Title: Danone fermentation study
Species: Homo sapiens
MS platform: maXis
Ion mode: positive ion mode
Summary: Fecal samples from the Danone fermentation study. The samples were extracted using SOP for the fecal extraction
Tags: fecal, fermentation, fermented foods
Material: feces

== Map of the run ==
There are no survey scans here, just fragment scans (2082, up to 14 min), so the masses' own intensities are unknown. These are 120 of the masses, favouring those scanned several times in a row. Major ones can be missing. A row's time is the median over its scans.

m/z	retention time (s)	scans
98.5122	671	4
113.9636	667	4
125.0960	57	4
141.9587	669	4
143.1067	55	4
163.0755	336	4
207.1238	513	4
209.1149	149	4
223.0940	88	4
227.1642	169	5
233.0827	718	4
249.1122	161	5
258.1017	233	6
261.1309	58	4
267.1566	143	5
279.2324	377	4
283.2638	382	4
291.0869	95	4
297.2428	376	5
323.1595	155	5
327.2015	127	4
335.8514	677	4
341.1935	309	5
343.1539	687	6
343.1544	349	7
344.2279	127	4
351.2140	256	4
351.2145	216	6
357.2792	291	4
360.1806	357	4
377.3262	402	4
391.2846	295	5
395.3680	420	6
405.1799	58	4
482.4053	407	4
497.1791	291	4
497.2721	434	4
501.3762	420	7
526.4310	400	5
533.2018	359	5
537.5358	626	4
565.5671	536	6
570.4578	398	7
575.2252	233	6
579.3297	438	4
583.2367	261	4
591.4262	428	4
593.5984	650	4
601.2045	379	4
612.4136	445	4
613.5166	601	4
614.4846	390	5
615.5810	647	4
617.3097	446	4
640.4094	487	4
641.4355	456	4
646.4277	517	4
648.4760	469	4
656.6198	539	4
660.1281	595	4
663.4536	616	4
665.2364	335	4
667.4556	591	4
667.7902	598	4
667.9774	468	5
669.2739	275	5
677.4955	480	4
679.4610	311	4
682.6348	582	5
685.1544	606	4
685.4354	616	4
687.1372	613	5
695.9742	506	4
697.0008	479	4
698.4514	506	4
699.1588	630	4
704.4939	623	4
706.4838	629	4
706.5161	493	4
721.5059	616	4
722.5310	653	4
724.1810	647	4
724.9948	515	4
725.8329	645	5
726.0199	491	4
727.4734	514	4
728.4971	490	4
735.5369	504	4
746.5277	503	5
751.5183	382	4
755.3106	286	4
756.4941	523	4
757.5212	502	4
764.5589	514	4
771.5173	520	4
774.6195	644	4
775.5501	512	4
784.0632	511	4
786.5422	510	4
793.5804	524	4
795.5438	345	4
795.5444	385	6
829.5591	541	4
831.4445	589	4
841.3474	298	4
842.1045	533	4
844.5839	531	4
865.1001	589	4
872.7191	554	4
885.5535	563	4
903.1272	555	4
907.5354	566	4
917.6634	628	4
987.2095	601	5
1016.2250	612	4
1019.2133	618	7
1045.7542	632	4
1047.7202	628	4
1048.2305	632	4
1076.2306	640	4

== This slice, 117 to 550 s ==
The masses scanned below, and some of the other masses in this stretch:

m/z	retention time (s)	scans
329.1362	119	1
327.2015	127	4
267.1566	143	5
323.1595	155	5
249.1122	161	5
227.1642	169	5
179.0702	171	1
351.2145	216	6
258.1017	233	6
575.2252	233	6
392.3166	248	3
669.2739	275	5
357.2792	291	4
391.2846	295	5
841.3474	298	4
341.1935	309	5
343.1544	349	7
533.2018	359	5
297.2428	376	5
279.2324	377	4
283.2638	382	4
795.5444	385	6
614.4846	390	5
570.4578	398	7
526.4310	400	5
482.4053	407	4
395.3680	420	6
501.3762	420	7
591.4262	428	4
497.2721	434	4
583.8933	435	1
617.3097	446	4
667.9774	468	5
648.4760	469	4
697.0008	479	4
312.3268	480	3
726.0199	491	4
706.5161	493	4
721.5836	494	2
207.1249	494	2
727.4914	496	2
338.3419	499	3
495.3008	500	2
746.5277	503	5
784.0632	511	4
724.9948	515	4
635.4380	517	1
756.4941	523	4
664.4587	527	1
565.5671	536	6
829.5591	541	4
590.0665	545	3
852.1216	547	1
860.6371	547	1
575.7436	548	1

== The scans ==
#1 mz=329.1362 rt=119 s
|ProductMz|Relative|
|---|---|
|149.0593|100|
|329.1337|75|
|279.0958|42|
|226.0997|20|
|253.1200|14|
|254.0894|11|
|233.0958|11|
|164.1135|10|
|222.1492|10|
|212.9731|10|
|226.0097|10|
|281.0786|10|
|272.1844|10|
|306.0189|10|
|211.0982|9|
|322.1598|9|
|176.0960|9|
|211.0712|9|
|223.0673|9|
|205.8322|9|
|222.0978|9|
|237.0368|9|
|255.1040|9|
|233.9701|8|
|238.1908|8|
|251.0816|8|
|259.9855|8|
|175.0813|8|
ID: Ion formula probably C17H22NaO5+. Estimated probability 0.83.
Peaks:
  149.0593 C9H9O2+
  226.0997 C15H14O2+•
  233.0958 C17H13O+
  253.1200 C15H18NaO2+
  329.1337 precursor

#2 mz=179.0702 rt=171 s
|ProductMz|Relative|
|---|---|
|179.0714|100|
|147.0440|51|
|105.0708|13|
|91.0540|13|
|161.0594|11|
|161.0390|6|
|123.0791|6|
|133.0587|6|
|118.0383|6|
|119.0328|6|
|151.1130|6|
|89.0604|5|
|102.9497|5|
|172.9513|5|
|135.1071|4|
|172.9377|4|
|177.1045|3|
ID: Likely formula C10H10O3 ([M+H]+, ion C10H11O3+). Estimated probability 0.91.
Chance of each structure for C10H10O3 [M+H]+:
  Methyl 4-hydroxycinnamate, COC(=O)C=Cc1ccc(O)cc1: 13%
  Coniferyl aldehyde, COc1cc(C=CC=O)ccc1O: 8%
  3-methoxy-5-methyl-3H-2-benzofuran-1-one, COC1OC(=O)c2ccc(C)cc21: 4%
  none of these: 75%
Peaks:
  91.0540 C7H7+
  147.0440 C9H7O2+
  161.0594 C10H9O2+
  179.0714 precursor

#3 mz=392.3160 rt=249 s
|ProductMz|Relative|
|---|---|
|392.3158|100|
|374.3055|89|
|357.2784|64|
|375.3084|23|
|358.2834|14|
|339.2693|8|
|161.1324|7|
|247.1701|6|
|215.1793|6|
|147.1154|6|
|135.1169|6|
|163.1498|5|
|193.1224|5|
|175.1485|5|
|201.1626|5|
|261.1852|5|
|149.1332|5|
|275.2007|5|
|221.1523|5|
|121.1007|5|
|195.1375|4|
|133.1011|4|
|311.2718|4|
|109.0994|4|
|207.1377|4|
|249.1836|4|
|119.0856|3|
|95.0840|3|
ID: Composition C24H42NO3+; not identified further. Estimated probability 1.00. Likely class: Steroids and steroid derivatives.
Peaks:
  121.1007 C9H13+
  133.1011 C10H13+
  135.1169 C10H15+
  149.1332 C11H17+
  161.1324 C12H17+
  175.1485 C13H19+
  193.1224 C12H17O2+
  195.1375 C12H19O2+
  201.1626 C15H21+
  207.1377 C13H19O2+
  215.1793 C16H23+
  221.1523 C14H21O2+
  247.1701 C16H23O2+
  249.1836 C16H25O2+
  261.1852 C17H25O2+
  275.2007 C18H27O2+
  311.2718 C23H35+
  339.2693 C24H35O+
  357.2784 C24H37O2+
  374.3055 C24H40NO2+
  392.3158 precursor

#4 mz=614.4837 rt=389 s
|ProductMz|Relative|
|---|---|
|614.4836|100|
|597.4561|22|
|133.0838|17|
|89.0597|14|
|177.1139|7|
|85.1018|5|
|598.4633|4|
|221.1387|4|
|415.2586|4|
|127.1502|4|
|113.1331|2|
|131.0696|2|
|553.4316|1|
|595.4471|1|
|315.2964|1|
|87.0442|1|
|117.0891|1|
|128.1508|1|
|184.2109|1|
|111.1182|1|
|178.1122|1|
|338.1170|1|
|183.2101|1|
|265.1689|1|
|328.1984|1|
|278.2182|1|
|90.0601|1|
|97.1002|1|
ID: Composition C31H68NO10+; not identified further. Estimated probability 0.98. Likely class: Organooxygen compounds.
Peaks:
  85.1018 C6H13+
  87.0442 C4H7O2+
  89.0597 C4H9O2+
  97.1002 C7H13+
  113.1331 C8H17+
  131.0696 C6H11O3+
  177.1139 C11H15NO+•
  183.2101 C13H27+
  221.1387 C10H21O5+
  553.4316 C29H61O9+
  597.4561 C31H65O10+
  614.4836 precursor

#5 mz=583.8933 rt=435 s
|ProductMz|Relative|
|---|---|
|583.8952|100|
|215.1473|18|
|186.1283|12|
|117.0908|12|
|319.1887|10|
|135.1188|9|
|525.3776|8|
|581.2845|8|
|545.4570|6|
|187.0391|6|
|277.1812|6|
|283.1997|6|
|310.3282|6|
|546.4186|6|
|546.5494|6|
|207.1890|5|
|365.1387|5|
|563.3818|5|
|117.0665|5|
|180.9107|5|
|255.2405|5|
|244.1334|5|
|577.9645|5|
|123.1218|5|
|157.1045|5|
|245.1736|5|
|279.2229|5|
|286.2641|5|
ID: Formula: undetermined. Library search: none.

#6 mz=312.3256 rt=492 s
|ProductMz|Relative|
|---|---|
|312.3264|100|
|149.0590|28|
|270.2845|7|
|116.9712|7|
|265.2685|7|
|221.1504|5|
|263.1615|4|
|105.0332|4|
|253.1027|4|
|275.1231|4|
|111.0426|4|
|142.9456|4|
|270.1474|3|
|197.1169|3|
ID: Ion formula probably C20H42NO+. A better scan would help confirm this.

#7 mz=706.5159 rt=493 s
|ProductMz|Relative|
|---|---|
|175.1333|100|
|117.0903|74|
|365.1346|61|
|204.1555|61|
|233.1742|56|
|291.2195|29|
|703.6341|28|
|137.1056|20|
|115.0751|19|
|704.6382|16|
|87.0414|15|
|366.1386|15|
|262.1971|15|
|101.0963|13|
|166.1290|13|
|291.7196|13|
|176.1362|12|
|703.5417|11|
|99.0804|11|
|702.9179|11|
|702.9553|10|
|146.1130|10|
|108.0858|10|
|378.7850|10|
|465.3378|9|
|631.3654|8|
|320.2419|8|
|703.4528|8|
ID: Fragments with one fitting formula: 101.0963 C6H13O+, 99.0804 C6H11O+. Formula: undetermined. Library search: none.

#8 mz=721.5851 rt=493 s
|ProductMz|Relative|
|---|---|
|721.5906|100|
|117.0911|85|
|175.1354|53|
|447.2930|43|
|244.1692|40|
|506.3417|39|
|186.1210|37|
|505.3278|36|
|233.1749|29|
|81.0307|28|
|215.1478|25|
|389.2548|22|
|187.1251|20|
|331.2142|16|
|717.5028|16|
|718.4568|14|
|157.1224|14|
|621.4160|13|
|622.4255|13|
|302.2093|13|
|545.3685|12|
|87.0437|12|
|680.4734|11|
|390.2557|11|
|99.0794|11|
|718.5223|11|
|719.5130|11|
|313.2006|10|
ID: Fragments with one fitting formula: 157.1224 C9H17O2+, 117.0911 C6H13O2+, 87.0437 C4H7O2+. Formula: undetermined. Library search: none.

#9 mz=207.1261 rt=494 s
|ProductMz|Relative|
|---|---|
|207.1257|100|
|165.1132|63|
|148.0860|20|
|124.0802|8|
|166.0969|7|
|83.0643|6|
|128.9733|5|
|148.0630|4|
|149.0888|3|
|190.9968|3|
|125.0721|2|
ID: Formula: undetermined. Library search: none.

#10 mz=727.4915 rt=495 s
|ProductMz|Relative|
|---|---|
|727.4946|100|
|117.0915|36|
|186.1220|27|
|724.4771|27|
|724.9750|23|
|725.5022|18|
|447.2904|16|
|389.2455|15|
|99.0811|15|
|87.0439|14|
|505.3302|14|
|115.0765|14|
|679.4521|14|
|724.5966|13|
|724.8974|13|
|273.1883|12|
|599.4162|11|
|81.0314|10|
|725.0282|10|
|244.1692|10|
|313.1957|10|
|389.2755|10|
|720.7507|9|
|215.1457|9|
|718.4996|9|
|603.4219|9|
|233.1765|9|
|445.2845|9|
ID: Fragments with one fitting formula: 117.0915 C6H13O2+, 99.0811 C6H11O+, 87.0439 C4H7O2+. Formula: undetermined. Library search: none.

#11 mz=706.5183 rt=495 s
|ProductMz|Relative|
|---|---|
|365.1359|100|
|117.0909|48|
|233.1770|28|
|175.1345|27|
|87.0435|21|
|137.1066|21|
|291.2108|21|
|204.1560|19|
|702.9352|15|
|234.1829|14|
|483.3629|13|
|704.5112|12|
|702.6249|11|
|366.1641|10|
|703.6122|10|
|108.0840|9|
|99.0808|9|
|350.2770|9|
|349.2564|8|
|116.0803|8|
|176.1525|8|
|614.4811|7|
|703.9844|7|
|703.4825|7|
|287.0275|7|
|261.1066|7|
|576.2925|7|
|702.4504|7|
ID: Fragments with one fitting formula: 137.1066 C8H13N2+, 99.0808 C6H11O+, 87.0435 C4H7O2+. Formula: undetermined. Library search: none.

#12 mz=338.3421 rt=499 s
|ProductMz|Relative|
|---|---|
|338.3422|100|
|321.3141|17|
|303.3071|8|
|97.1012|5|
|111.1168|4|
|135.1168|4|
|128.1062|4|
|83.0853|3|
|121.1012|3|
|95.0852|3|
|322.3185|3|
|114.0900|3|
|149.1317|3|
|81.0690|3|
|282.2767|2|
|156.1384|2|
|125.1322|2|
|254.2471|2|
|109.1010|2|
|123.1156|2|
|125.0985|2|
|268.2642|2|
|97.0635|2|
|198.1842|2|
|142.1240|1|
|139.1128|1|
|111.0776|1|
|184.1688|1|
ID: A weak lead: FA 22:1 amide, C22H43NO, [M+H]+. Estimated probability 0.50.
Peaks:
  81.0690 C6H9+
  83.0853 C6H11+
  95.0852 C7H11+
  97.1012 C7H13+
  109.1010 C8H13+
  111.1168 C8H15+
  121.1012 C9H13+
  125.1322 C9H17+
  128.1062 C7H14NO+
  135.1168 C10H15+
  149.1317 C11H17+
  156.1384 C9H18NO+
  184.1688 C11H22NO+
  198.1842 C12H24NO+
  254.2471 C16H32NO+
  268.2642 C17H34NO+
  321.3141 C22H41O+
  338.3422 precursor

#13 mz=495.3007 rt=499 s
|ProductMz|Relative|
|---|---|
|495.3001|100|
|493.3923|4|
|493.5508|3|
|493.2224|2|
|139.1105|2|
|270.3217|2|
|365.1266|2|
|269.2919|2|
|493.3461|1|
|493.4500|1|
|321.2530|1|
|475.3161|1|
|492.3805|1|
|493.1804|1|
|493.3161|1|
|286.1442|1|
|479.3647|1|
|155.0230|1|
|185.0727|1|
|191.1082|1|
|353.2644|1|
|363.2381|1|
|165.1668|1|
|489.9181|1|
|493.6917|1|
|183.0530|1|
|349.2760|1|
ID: Composition C29H45NaO3P+; not identified further. This ion alone may not settle the call.

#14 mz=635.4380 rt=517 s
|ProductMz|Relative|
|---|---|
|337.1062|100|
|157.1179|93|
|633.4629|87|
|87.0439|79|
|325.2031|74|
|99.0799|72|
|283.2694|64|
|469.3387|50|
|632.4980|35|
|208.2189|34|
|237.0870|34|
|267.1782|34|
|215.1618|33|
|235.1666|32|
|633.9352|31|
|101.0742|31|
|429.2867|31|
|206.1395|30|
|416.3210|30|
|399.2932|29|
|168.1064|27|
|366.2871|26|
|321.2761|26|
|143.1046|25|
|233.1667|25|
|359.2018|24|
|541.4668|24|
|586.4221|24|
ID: Fragments with one fitting formula: 87.0439 C4H7O2+. Formula: undetermined. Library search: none.

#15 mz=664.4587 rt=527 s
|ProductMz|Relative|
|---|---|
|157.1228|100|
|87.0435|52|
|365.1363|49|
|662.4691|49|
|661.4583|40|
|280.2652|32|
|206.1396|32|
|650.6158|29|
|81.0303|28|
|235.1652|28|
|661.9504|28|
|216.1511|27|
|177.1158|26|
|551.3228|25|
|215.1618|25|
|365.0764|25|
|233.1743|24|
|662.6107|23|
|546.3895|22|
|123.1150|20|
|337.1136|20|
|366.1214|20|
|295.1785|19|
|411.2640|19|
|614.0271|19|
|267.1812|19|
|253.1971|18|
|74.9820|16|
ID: Fragments with one fitting formula: 157.1228 C9H17O2+, 87.0435 C4H7O2+. Formula: undetermined. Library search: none.

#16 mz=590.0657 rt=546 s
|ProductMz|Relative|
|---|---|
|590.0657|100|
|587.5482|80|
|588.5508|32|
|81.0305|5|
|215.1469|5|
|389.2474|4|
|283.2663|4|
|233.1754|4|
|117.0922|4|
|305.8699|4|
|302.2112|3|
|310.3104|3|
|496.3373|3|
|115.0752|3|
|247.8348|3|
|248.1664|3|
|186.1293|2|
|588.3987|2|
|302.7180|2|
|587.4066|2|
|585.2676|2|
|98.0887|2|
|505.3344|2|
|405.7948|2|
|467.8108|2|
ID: Likely inorganic or metal-containing ion. A better scan would help confirm this. Estimated probability 0.78.

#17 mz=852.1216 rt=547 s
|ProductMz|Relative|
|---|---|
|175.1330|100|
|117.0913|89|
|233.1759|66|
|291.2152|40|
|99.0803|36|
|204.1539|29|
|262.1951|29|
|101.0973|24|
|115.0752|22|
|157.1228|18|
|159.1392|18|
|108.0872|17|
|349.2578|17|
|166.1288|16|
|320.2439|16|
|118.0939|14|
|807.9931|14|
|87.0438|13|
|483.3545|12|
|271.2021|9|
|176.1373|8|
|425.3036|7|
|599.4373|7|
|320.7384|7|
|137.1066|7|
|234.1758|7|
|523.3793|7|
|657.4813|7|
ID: Fragments with one fitting formula: 157.1228 C9H17O2+, 137.1066 C8H13N2+, 117.0913 C6H13O2+, 87.0438 C4H7O2+. Formula: undetermined. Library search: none.

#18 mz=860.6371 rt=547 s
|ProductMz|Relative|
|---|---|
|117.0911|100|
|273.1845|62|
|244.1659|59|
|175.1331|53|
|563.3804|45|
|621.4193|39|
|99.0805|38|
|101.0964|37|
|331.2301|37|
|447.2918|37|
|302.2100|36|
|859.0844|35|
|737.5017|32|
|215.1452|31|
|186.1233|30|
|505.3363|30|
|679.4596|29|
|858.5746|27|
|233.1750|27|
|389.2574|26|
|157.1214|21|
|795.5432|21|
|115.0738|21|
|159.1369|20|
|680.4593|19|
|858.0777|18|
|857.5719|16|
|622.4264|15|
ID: Fragments with one fitting formula: 117.0911 C6H13O2+, 101.0964 C6H13O+, 99.0805 C6H11O+. Formula: undetermined. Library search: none.

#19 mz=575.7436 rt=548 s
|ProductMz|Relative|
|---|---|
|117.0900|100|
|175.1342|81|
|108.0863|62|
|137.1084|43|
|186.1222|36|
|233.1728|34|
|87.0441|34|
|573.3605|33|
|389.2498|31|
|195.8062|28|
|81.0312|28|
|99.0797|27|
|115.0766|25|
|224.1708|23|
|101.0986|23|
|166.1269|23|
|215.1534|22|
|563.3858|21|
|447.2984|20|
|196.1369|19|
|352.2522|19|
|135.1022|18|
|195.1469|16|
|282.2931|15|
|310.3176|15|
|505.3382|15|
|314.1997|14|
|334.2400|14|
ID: Fragments with one fitting formula: 135.1022 C6H15O3+, 87.0441 C4H7O2+. Formula: undetermined. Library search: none.

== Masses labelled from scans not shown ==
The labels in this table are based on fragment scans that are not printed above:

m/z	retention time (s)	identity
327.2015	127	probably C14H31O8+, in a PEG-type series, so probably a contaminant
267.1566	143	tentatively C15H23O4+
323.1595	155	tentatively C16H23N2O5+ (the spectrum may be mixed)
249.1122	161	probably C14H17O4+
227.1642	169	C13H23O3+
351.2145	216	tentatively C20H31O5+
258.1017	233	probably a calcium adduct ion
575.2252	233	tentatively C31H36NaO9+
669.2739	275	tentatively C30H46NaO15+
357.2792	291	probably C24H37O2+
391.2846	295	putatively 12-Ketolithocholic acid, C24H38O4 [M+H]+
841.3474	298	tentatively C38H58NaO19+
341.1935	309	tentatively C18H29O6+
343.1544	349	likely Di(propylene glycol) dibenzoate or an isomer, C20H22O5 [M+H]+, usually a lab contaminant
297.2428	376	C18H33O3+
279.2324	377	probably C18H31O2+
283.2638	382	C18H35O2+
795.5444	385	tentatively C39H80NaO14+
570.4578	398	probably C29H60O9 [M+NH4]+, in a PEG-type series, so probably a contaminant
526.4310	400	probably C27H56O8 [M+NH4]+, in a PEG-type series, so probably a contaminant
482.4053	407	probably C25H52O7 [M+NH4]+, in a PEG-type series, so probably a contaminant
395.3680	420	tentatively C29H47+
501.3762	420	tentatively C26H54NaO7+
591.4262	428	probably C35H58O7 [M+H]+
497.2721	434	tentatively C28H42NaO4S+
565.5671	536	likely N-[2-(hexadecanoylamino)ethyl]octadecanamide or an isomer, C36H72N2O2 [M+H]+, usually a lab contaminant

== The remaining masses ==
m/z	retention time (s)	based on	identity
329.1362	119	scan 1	tentatively C17H22NaO5+
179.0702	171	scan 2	probably C10H10O3 [M+H]+
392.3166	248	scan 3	C24H42NO3+
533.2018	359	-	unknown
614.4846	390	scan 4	C31H68NO10+, in a PEG-type series, so probably a contaminant
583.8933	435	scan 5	unknown
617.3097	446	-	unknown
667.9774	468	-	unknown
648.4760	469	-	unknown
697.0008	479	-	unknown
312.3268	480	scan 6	tentatively C20H42NO+
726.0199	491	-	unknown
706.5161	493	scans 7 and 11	unknown
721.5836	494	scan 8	unknown
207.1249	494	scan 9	unknown
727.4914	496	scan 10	unknown
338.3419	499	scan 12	tentatively FA 22:1 amide, C22H43NO [M+H]+, usually a lab contaminant
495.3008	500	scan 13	probably C29H45NaO3P+
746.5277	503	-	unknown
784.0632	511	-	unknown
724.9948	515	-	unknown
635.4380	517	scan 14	unknown
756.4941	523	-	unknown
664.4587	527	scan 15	unknown
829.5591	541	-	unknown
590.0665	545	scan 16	probably an inorganic or metal-containing ion
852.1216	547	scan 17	unknown
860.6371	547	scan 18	unknown
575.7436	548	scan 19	unknown